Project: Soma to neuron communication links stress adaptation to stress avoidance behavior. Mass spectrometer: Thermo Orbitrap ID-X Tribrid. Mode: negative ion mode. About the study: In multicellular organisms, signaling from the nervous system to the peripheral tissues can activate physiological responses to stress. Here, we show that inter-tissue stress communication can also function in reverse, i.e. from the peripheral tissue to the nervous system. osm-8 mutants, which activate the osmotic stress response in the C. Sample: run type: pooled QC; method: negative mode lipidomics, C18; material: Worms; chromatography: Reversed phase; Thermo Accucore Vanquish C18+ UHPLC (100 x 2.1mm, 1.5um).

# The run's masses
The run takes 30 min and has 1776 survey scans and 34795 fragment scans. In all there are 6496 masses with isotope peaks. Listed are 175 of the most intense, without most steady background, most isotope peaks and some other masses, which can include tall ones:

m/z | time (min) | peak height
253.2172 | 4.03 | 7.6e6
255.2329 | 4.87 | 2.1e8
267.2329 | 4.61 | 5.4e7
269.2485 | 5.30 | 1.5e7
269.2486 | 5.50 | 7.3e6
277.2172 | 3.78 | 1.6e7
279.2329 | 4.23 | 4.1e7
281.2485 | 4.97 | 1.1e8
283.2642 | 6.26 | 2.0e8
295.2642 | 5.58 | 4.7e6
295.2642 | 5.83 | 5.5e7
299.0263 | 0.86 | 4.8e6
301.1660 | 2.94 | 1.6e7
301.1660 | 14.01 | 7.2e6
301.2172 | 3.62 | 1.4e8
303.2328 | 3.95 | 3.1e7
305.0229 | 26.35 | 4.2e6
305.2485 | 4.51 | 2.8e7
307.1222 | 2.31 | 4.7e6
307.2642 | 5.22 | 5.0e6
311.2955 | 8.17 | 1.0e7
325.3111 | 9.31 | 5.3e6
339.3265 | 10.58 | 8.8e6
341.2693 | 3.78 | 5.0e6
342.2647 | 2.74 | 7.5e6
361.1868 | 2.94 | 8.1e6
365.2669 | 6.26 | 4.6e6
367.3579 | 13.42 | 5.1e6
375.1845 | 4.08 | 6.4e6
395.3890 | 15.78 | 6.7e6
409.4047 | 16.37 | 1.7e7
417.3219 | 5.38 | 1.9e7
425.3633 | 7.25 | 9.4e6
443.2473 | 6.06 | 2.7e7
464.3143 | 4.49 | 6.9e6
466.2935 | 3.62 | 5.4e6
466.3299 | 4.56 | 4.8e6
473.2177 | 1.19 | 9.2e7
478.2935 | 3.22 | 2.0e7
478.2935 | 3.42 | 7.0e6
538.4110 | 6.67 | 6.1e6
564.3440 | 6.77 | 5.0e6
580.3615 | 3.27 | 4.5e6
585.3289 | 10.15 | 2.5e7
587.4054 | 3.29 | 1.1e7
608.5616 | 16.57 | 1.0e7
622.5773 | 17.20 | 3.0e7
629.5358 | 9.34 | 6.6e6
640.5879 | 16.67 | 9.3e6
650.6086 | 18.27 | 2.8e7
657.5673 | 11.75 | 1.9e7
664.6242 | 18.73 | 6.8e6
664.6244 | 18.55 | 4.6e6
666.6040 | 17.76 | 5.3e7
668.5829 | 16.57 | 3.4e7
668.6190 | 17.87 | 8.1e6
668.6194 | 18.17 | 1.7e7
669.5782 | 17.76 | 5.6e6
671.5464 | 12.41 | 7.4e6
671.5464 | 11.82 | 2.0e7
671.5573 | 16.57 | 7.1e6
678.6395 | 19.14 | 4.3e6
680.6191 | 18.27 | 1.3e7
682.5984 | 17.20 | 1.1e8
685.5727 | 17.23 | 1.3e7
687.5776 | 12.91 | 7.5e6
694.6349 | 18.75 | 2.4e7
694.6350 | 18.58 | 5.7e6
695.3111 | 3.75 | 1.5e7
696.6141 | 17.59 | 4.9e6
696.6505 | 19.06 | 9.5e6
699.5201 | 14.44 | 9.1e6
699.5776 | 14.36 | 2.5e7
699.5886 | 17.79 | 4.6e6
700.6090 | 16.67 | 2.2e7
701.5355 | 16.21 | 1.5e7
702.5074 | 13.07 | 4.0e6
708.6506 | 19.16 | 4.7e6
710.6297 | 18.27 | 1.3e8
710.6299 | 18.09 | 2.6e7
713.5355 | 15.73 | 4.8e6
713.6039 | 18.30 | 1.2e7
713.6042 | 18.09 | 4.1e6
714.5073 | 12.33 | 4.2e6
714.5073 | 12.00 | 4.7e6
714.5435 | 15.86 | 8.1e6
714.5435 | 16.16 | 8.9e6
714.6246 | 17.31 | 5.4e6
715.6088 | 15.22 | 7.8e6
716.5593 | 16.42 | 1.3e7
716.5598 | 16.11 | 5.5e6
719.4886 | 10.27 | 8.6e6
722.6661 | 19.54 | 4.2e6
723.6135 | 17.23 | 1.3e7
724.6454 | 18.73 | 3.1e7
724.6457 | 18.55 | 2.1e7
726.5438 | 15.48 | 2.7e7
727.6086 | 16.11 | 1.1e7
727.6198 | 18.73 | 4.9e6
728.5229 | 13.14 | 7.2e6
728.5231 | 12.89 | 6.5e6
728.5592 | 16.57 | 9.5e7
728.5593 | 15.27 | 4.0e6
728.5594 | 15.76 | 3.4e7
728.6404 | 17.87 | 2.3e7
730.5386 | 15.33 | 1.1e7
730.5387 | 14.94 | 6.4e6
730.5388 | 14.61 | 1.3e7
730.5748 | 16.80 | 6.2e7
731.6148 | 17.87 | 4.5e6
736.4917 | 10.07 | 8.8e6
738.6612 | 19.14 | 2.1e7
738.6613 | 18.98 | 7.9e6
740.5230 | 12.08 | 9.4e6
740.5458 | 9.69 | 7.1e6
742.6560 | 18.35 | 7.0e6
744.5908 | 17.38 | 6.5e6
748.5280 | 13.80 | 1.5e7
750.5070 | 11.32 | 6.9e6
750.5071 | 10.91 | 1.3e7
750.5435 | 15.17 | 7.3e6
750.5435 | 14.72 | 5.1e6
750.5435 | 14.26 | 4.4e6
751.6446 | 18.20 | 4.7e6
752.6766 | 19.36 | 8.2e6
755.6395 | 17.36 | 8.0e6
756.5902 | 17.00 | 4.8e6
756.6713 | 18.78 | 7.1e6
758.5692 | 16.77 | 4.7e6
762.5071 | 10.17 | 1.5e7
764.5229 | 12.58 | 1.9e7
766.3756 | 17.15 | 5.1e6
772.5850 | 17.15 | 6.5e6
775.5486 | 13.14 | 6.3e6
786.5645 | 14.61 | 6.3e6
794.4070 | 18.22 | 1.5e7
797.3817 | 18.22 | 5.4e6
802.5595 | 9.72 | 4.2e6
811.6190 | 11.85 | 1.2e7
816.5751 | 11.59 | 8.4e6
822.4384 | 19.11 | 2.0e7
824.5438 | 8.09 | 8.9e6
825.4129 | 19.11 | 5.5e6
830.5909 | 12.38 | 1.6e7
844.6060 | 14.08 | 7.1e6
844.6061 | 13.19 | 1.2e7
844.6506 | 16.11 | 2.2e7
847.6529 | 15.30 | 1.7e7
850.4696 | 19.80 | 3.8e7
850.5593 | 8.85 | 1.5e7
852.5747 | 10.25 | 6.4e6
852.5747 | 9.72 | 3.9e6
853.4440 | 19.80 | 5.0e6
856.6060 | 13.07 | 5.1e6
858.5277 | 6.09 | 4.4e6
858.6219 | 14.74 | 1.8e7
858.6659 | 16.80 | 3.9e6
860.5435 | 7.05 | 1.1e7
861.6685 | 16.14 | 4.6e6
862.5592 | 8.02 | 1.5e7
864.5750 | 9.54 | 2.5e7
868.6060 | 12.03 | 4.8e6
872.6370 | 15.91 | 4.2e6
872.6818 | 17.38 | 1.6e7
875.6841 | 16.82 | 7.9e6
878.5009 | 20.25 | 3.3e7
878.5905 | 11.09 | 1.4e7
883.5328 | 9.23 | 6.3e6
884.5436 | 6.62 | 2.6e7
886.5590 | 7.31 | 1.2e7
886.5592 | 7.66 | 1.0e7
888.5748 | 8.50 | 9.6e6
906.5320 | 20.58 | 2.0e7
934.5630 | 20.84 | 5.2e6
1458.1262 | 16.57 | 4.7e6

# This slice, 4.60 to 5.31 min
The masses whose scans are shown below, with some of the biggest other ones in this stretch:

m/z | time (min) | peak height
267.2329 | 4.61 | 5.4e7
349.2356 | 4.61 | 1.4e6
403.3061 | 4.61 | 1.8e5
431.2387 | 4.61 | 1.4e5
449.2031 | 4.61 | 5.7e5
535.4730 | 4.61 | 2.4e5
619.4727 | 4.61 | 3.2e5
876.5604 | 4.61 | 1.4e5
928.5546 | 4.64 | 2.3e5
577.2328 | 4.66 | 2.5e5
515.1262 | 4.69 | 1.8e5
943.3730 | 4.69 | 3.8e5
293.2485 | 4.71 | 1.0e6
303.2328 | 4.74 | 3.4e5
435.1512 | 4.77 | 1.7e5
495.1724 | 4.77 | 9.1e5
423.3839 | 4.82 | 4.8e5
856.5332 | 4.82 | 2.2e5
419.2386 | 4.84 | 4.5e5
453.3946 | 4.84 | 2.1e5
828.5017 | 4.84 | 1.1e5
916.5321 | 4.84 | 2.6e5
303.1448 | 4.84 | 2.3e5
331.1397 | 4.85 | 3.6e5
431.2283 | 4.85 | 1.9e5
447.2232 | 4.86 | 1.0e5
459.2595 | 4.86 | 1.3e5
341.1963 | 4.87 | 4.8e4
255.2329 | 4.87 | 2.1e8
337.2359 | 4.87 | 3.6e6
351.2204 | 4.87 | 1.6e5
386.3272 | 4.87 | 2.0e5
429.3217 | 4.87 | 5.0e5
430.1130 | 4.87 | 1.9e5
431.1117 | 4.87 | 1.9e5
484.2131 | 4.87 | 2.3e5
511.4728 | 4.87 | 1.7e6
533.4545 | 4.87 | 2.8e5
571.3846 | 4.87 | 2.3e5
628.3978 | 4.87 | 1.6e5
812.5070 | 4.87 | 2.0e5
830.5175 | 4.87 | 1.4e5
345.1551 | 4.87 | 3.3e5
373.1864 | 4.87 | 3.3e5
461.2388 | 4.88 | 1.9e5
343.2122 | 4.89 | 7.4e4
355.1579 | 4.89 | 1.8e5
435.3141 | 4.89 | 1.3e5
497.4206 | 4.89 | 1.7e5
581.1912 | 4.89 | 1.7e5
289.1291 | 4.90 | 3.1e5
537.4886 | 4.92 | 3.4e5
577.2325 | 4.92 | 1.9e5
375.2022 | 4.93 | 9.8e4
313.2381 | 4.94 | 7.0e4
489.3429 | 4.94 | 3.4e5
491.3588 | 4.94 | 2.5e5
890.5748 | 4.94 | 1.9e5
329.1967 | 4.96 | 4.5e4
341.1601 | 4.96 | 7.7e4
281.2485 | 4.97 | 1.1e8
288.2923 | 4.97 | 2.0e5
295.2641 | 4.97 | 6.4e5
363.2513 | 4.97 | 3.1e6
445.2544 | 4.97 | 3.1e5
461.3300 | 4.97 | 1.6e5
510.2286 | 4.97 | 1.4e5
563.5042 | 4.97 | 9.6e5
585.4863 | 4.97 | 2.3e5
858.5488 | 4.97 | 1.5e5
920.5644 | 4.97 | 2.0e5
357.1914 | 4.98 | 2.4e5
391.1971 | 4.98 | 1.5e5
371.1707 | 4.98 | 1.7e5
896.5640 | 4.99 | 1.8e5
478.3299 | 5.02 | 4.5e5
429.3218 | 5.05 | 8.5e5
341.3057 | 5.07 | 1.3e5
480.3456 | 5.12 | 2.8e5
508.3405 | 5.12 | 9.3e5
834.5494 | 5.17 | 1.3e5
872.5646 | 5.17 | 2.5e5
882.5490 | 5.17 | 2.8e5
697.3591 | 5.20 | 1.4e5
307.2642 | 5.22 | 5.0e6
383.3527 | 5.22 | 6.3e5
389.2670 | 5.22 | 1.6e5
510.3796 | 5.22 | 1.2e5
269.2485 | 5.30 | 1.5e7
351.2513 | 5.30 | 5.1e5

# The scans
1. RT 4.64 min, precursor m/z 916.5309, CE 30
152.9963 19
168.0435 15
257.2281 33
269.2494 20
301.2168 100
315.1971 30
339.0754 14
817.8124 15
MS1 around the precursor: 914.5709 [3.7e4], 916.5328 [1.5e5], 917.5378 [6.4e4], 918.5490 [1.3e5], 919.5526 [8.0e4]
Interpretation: Composition C48H80NNaO12P-; not identified further. Another ion of the same compound would help confirm this.
Peaks: 257.2281: C19H29- | 269.2494: C17H33O2- | 301.2168: C20H29O2- | 315.1971: C20H27O3- | 339.0754: C18H13NO6-•

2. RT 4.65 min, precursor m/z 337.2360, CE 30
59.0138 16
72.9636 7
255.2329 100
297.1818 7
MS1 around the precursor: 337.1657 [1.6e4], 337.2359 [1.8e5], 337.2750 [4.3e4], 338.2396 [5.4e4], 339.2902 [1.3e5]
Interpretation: Ion formula probably C18H34NaO4-. Another ion of the same compound would help confirm this.
Peaks: 59.0138: C2H3O2- | 255.2329: C16H31O2- loss of C2H3NaO2

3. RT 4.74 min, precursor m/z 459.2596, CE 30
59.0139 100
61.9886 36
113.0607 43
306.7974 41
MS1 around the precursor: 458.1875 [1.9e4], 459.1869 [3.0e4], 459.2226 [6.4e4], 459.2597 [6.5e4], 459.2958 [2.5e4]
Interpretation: Ion formula probably C23H39O9-. The spectrum may be mixed.
Peaks: 59.0139: C2H3O2- | 113.0607: C6H9O2-

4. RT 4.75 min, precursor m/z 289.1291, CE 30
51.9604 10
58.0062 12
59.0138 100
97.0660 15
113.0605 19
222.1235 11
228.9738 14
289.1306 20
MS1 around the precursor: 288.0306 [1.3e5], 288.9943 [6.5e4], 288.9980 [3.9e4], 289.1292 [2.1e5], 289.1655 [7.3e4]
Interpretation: Ion formula probably C13H21O7-.
Peaks: 59.0138: C2H3O2- | 97.0660: C6H9O- loss of C7H12O6 | 113.0605: C6H9O2- loss of C7H12O5 | 289.1306: C13H21O7- precursor

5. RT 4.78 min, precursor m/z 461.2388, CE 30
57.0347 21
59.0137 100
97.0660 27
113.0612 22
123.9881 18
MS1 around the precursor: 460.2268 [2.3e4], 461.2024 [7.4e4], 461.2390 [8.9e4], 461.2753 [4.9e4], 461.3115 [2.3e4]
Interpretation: Ion formula probably C22H37O10-. The spectrum may be mixed.
Peaks: 57.0347: C3H5O- | 59.0137: C2H3O2- | 97.0660: C6H9O- | 113.0612: C6H9O2-

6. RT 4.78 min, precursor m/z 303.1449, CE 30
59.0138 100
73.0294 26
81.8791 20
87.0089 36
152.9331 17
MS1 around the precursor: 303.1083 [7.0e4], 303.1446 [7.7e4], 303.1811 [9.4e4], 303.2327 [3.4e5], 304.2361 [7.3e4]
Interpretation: Ion formula probably C14H23O7-. The spectrum may be mixed.
Peaks: 59.0138: C2H3O2- | 73.0294: C3H5O2- | 87.0089: C3H3O3-

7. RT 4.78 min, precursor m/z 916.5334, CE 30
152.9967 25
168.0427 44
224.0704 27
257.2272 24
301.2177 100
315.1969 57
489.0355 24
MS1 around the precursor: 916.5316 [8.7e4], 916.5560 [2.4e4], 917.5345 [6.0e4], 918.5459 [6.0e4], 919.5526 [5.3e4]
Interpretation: Ion formula probably C48H80NNaO12P-. Another ion of the same compound would help confirm this.
Peaks: 257.2272: C19H29- | 301.2177: C20H29O2- | 315.1969: C20H27O3-

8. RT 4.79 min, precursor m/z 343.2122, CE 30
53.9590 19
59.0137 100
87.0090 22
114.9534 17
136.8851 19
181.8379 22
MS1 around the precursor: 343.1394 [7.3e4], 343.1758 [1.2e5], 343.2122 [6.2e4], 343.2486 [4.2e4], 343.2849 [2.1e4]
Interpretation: Composition C18H31O6-; not identified further.
Peaks: 59.0137: C2H3O2- | 87.0090: C3H3O3-

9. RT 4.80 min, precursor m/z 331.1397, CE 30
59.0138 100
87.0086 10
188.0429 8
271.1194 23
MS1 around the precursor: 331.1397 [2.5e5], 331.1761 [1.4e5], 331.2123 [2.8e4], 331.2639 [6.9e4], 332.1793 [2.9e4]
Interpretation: Composition C15H23O8-; not identified further.
Peaks: 59.0138: C2H3O2- | 87.0086: C3H3O3- | 271.1194: C13H19O6- loss of C2H4O2

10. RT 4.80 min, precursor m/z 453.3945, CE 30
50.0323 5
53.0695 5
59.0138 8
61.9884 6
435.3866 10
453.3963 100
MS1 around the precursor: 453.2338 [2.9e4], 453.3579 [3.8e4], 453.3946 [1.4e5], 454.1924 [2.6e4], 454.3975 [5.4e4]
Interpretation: Composition C28H53O4-; not identified further.

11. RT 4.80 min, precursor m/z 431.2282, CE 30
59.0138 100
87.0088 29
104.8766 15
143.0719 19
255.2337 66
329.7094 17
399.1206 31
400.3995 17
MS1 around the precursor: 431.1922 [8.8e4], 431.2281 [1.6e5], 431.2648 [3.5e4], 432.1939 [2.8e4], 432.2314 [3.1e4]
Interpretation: Ion formula probably C21H35O9-. A better scan would help confirm this.
Peaks: 59.0138: C2H3O2- | 87.0088: C3H3O3- | 143.0719: C7H11O3- | 255.2337: C16H31O2- loss of C5H4O7

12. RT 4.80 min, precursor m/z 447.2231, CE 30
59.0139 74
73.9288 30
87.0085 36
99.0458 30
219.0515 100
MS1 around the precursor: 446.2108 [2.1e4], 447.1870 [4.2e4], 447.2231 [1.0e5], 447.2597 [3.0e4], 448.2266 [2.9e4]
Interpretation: Composition C21H35O10-; not identified further.
Peaks: 59.0139: C2H3O2- | 87.0085: C3H3O3- | 99.0458: C5H7O2- | 219.0515: C8H11O7-

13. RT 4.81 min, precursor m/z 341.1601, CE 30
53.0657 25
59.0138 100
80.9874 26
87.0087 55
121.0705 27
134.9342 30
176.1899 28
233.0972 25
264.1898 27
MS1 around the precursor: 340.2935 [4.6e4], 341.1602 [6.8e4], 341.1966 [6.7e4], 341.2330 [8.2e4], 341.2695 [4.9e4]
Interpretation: Ion formula probably C17H25O7-. The spectrum may be mixed.

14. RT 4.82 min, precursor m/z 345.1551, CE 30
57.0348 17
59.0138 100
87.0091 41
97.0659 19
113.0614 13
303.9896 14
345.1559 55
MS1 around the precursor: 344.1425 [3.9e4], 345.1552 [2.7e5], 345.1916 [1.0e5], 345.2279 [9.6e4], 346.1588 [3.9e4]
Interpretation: Composition C16H25O8-; not identified further.
Peaks: 57.0348: C3H5O- | 59.0138: C2H3O2- | 87.0091: C3H3O3- | 97.0659: C6H9O- | 113.0614: C6H9O2- | 345.1559: C16H25O8- precursor

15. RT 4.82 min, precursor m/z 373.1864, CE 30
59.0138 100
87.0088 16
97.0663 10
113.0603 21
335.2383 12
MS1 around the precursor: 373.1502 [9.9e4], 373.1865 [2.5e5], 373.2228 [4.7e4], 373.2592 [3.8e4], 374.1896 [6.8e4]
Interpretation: Composition C18H29O8-; not identified further.
Peaks: 59.0138: C2H3O2- | 87.0088: C3H3O3- | 97.0663: C6H9O- | 113.0603: C6H9O2-

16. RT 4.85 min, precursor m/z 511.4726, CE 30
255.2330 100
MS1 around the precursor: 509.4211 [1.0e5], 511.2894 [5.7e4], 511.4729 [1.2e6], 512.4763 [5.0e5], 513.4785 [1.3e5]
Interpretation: Composition C32H63O4-; not identified further.
Peaks: 255.2330: C16H31O2-

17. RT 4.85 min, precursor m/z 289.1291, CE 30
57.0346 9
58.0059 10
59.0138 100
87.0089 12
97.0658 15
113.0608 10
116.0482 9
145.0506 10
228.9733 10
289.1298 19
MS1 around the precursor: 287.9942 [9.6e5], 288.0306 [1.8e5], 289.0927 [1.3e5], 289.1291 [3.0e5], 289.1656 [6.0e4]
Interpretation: Ion formula probably C13H21O7-.
Peaks: 57.0346: C3H5O- | 59.0138: C2H3O2- | 87.0089: C3H3O3- | 97.0658: C6H9O- loss of C7H12O6 | 113.0608: C6H9O2- loss of C7H12O5 | 145.0506: C6H9O4- loss of C7H12O3 | 289.1298: C13H21O7- precursor

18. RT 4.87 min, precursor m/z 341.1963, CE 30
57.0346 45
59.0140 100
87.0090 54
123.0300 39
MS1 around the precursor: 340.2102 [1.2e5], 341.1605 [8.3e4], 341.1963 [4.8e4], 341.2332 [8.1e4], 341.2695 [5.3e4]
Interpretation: Composition C18H29O6-; not identified further.
Peaks: 57.0346: C3H5O- | 59.0140: C2H3O2- | 87.0090: C3H3O3- | 123.0300: C3H7O5-

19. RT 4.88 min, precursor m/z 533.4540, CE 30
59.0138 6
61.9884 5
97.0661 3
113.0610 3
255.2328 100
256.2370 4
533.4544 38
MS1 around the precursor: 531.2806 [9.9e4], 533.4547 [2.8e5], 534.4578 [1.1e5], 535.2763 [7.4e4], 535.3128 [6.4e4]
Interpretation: Composition C32H62NaO4-; not identified further. Another ion of the same compound would help confirm this.
Peaks: 59.0138: C2H3O2- | 255.2328: C16H31O2- | 533.4544: C32H62NaO4- precursor

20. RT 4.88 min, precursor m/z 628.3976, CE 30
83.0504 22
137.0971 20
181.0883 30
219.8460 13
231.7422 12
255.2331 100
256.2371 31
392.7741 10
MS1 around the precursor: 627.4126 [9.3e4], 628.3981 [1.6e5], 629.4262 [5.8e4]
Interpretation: No confident formula. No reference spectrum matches.

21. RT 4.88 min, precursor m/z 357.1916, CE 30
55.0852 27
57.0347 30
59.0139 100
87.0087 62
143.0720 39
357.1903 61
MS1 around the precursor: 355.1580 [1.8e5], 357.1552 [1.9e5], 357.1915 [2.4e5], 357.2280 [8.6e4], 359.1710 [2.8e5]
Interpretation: Composition C18H29O7-; not identified further.
Peaks: 57.0347: C3H5O- | 59.0139: C2H3O2- | 87.0087: C3H3O3- | 143.0720: C7H11O3- | 357.1903: C18H29O7- precursor

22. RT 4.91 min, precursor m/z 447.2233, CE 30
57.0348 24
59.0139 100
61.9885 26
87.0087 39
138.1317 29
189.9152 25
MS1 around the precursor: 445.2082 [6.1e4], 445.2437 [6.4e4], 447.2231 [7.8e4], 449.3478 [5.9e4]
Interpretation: Composition C21H35O10-; not identified further.
Peaks: 57.0348: C3H5O- | 59.0139: C2H3O2- | 87.0087: C3H3O3-

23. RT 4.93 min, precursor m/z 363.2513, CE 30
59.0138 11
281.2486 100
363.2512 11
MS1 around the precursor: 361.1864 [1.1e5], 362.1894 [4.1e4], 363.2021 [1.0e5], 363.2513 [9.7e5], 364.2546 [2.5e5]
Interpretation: Composition C20H36NaO4-; not identified further. Another ion of the same compound would help confirm this.
Peaks: 59.0138: C2H3O2- | 281.2486: C18H33O2- loss of C2H3NaO2 | 363.2512: C20H36NaO4- precursor

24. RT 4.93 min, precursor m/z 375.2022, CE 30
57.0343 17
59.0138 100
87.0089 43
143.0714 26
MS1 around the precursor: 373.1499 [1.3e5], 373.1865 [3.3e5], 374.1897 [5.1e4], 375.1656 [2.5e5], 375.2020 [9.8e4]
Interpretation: Composition C18H31O8-; not identified further.
Peaks: 57.0343: C3H5O- | 59.0138: C2H3O2- | 87.0089: C3H3O3- | 143.0714: C7H11O3-

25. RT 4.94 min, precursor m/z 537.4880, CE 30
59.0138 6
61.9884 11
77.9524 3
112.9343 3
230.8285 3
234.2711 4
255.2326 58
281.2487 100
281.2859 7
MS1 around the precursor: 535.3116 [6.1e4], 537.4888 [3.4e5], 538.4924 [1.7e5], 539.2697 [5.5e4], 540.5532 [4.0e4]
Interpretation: Composition C34H65O4-; not identified further. Class: Fatty Acyls.
Peaks: 59.0138: C2H3O2- | 255.2326: C16H31O2- | 281.2487: C18H33O2- | 281.2859: C19H37O-

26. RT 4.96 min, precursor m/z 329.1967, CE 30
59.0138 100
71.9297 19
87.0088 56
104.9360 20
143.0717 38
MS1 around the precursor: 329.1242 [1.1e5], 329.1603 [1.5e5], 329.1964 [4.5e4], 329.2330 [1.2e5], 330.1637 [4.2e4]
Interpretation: Composition C17H29O6-; not identified further.
Peaks: 59.0138: C2H3O2- | 87.0088: C3H3O3- | 143.0717: C7H11O3- loss of C10H18O3

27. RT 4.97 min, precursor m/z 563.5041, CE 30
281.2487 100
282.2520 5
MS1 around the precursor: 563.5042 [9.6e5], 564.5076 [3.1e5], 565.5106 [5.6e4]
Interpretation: Composition C36H67O4-; not identified further. Class: Fatty Acyls.
Peaks: 281.2487: C18H33O2-

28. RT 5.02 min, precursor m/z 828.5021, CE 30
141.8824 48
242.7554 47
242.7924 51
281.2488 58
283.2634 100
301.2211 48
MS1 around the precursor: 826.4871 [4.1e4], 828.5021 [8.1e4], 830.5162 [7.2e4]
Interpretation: Tentatively the lipid PS 35:4 (C41H72NO10P, [M+CH3COO]-). Some main peaks are unassigned, so the spectrum may be mixed.

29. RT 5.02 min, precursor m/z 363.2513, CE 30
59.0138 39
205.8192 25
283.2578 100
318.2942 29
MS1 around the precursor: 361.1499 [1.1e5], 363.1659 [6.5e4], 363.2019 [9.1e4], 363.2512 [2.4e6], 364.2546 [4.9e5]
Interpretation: Ion formula probably C20H36NaO4-. Another ion of the same compound would help confirm this. Some main peaks are unassigned, so the spectrum may be mixed.

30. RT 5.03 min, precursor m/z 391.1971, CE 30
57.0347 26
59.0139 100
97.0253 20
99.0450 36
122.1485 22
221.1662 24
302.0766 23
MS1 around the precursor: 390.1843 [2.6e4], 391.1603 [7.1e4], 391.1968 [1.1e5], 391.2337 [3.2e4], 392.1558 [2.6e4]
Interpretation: Ion formula probably C18H31O9-. A better scan would help confirm this.
Peaks: 57.0347: C3H5O- | 59.0139: C2H3O2- | 99.0450: C5H7O2-

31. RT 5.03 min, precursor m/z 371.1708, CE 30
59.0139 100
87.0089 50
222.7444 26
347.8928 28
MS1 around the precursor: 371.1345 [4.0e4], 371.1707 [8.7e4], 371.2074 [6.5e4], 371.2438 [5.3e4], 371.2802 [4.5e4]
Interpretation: Ion formula probably C18H27O8-. The spectrum may be mixed.
Peaks: 59.0139: C2H3O2- | 87.0089: C3H3O3-

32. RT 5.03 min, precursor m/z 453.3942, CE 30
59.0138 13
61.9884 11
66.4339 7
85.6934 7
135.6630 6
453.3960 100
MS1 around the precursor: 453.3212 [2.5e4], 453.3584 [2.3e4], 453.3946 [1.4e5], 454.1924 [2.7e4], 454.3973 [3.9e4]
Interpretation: Composition C28H53O4-; not identified further. A better scan would help confirm this.

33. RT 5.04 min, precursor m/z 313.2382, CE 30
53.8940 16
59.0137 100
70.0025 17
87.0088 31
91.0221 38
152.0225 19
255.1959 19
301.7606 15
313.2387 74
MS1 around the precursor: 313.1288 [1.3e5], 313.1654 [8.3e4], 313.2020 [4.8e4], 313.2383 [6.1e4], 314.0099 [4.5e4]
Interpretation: Ion formula probably C18H33O4-. The spectrum may be mixed.
Peaks: 59.0137: C2H3O2- | 87.0088: C3H3O3- | 255.1959: C15H27O3- loss of C3H6O | 313.2387: C18H33O4- precursor

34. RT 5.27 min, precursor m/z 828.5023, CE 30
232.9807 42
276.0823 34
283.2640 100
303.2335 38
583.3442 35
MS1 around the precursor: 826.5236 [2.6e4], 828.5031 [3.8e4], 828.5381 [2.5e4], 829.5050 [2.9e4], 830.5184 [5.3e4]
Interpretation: Composition C43H75NO12P-; not identified further. A better scan would help confirm this.
Peaks: 283.2640: C18H35O2- | 303.2335: C20H31O2-

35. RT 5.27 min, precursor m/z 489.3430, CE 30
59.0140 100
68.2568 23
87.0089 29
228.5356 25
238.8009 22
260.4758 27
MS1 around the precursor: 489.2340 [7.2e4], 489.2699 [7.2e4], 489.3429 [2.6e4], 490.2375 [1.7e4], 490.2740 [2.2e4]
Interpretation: Ion formula probably C26H49O8-. Another ion of the same compound would help confirm this. The spectrum may be mixed.
Peaks: 59.0140: C2H3O2- | 87.0089: C3H3O3-

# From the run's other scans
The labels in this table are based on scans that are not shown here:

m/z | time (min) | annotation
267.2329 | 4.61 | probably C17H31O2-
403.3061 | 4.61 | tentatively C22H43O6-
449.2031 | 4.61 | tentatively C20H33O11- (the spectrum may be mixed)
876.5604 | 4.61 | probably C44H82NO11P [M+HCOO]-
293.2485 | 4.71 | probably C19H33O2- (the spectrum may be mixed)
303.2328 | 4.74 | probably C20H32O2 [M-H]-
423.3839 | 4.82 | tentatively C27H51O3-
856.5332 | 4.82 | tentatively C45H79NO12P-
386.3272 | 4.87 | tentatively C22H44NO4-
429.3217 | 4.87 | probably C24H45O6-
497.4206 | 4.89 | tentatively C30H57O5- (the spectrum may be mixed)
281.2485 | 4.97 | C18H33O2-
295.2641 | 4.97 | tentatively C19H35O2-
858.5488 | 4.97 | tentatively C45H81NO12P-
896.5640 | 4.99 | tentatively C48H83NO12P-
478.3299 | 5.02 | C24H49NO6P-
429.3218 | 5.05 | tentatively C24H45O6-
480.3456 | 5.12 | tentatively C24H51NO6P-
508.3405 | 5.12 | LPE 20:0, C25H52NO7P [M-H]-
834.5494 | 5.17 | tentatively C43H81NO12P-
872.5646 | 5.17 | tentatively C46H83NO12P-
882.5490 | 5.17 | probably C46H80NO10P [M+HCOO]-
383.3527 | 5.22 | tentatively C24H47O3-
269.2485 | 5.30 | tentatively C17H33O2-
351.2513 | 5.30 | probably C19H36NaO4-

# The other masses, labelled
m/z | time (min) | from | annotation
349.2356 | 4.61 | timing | probably [M-H+CH3COONa]- of the molecule that gives 267.2329 (C17H32O2)
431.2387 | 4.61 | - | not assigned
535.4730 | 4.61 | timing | probably [2M-H]- of the molecule that gives 267.2329 (C17H32O2)
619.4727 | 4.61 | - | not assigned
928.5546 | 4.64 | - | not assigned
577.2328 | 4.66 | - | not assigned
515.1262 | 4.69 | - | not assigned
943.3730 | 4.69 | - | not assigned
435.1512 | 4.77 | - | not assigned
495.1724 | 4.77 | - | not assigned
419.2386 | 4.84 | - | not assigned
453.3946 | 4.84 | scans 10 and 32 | probably C28H53O4-
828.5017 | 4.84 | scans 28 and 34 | tentatively PS 35:4, C41H72NO10P [M+CH3COO]- (the spectrum may be mixed)
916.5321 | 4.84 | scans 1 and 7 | probably C48H80NNaO12P-
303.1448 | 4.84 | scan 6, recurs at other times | tentatively C14H23O7- (the spectrum may be mixed) (perhaps background, or a peak's tail)
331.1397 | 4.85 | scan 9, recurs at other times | C15H23O8- (perhaps background, or a peak's tail)
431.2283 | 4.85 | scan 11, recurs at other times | tentatively C21H35O9- (perhaps background, or a peak's tail)
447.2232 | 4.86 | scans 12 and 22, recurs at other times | C21H35O10- (perhaps background, or a peak's tail)
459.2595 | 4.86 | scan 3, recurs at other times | tentatively C23H39O9- (the spectrum may be mixed) (perhaps background, or a peak's tail)
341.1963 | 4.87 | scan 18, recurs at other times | C18H29O6- (perhaps background, or a peak's tail)
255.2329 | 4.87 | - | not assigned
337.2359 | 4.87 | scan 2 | tentatively C18H34NaO4-
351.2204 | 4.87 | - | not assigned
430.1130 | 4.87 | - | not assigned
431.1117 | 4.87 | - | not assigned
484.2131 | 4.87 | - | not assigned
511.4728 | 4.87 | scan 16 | C32H63O4-
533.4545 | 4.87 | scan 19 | probably C32H62NaO4-
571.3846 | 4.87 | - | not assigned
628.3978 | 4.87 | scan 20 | not assigned
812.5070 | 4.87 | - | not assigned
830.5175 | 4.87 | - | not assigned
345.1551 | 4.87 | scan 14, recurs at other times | C16H25O8- (perhaps background, or a peak's tail)
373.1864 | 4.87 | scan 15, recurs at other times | C18H29O8- (perhaps background, or a peak's tail)
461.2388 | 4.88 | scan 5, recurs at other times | tentatively C22H37O10- (the spectrum may be mixed) (perhaps background, or a peak's tail)
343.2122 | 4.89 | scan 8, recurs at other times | C18H31O6- (perhaps background, or a peak's tail)
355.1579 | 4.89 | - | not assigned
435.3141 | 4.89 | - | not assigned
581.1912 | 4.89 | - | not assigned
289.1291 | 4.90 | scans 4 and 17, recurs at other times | tentatively C13H21O7- (perhaps background, or a peak's tail)
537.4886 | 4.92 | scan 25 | C34H65O4-
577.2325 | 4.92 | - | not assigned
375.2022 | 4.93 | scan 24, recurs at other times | C18H31O8- (perhaps background, or a peak's tail)
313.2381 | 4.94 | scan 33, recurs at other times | tentatively C18H33O4- (the spectrum may be mixed) (perhaps background, or a peak's tail)
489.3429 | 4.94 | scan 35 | tentatively C26H49O8- (the spectrum may be mixed)
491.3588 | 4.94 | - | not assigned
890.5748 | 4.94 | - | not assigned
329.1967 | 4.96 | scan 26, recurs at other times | C17H29O6- (perhaps background, or a peak's tail)
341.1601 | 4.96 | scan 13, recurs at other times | tentatively C17H25O7- (the spectrum may be mixed) (perhaps background, or a peak's tail)
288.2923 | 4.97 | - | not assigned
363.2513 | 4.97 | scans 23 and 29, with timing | probably [M-H+CH3COONa]- of the molecule that gives 281.2485 (C18H34O2)
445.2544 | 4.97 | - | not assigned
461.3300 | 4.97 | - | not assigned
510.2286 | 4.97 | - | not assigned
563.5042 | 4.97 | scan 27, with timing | probably [2M-H]- of the molecule that gives 281.2485 (C18H34O2)
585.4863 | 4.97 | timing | probably [2M+Na-2H]- of the molecule that gives 281.2485 (C18H34O2)
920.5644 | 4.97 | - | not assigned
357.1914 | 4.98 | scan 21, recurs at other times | C18H29O7- (perhaps background, or a peak's tail)
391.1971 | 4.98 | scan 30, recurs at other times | tentatively C18H31O9- (perhaps background, or a peak's tail)
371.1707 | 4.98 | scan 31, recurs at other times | tentatively C18H27O8- (the spectrum may be mixed) (perhaps background, or a peak's tail)
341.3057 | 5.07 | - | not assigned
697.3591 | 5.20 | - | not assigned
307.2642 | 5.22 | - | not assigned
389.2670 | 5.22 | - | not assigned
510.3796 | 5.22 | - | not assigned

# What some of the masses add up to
- At 4.61 min, 3 masses probably come from one molecule, C17H32O2: 267.2329 [M-H]-, 349.2356 [M-H+CH3COONa]- and 535.4730 [2M-H]-.
- At 4.97 min, 4 masses probably come from one molecule, C18H34O2: 281.2485 [M-H]-, 363.2513 [M-H+CH3COONa]-, 563.5042 [2M-H]- and 585.4863 [2M+Na-2H]-.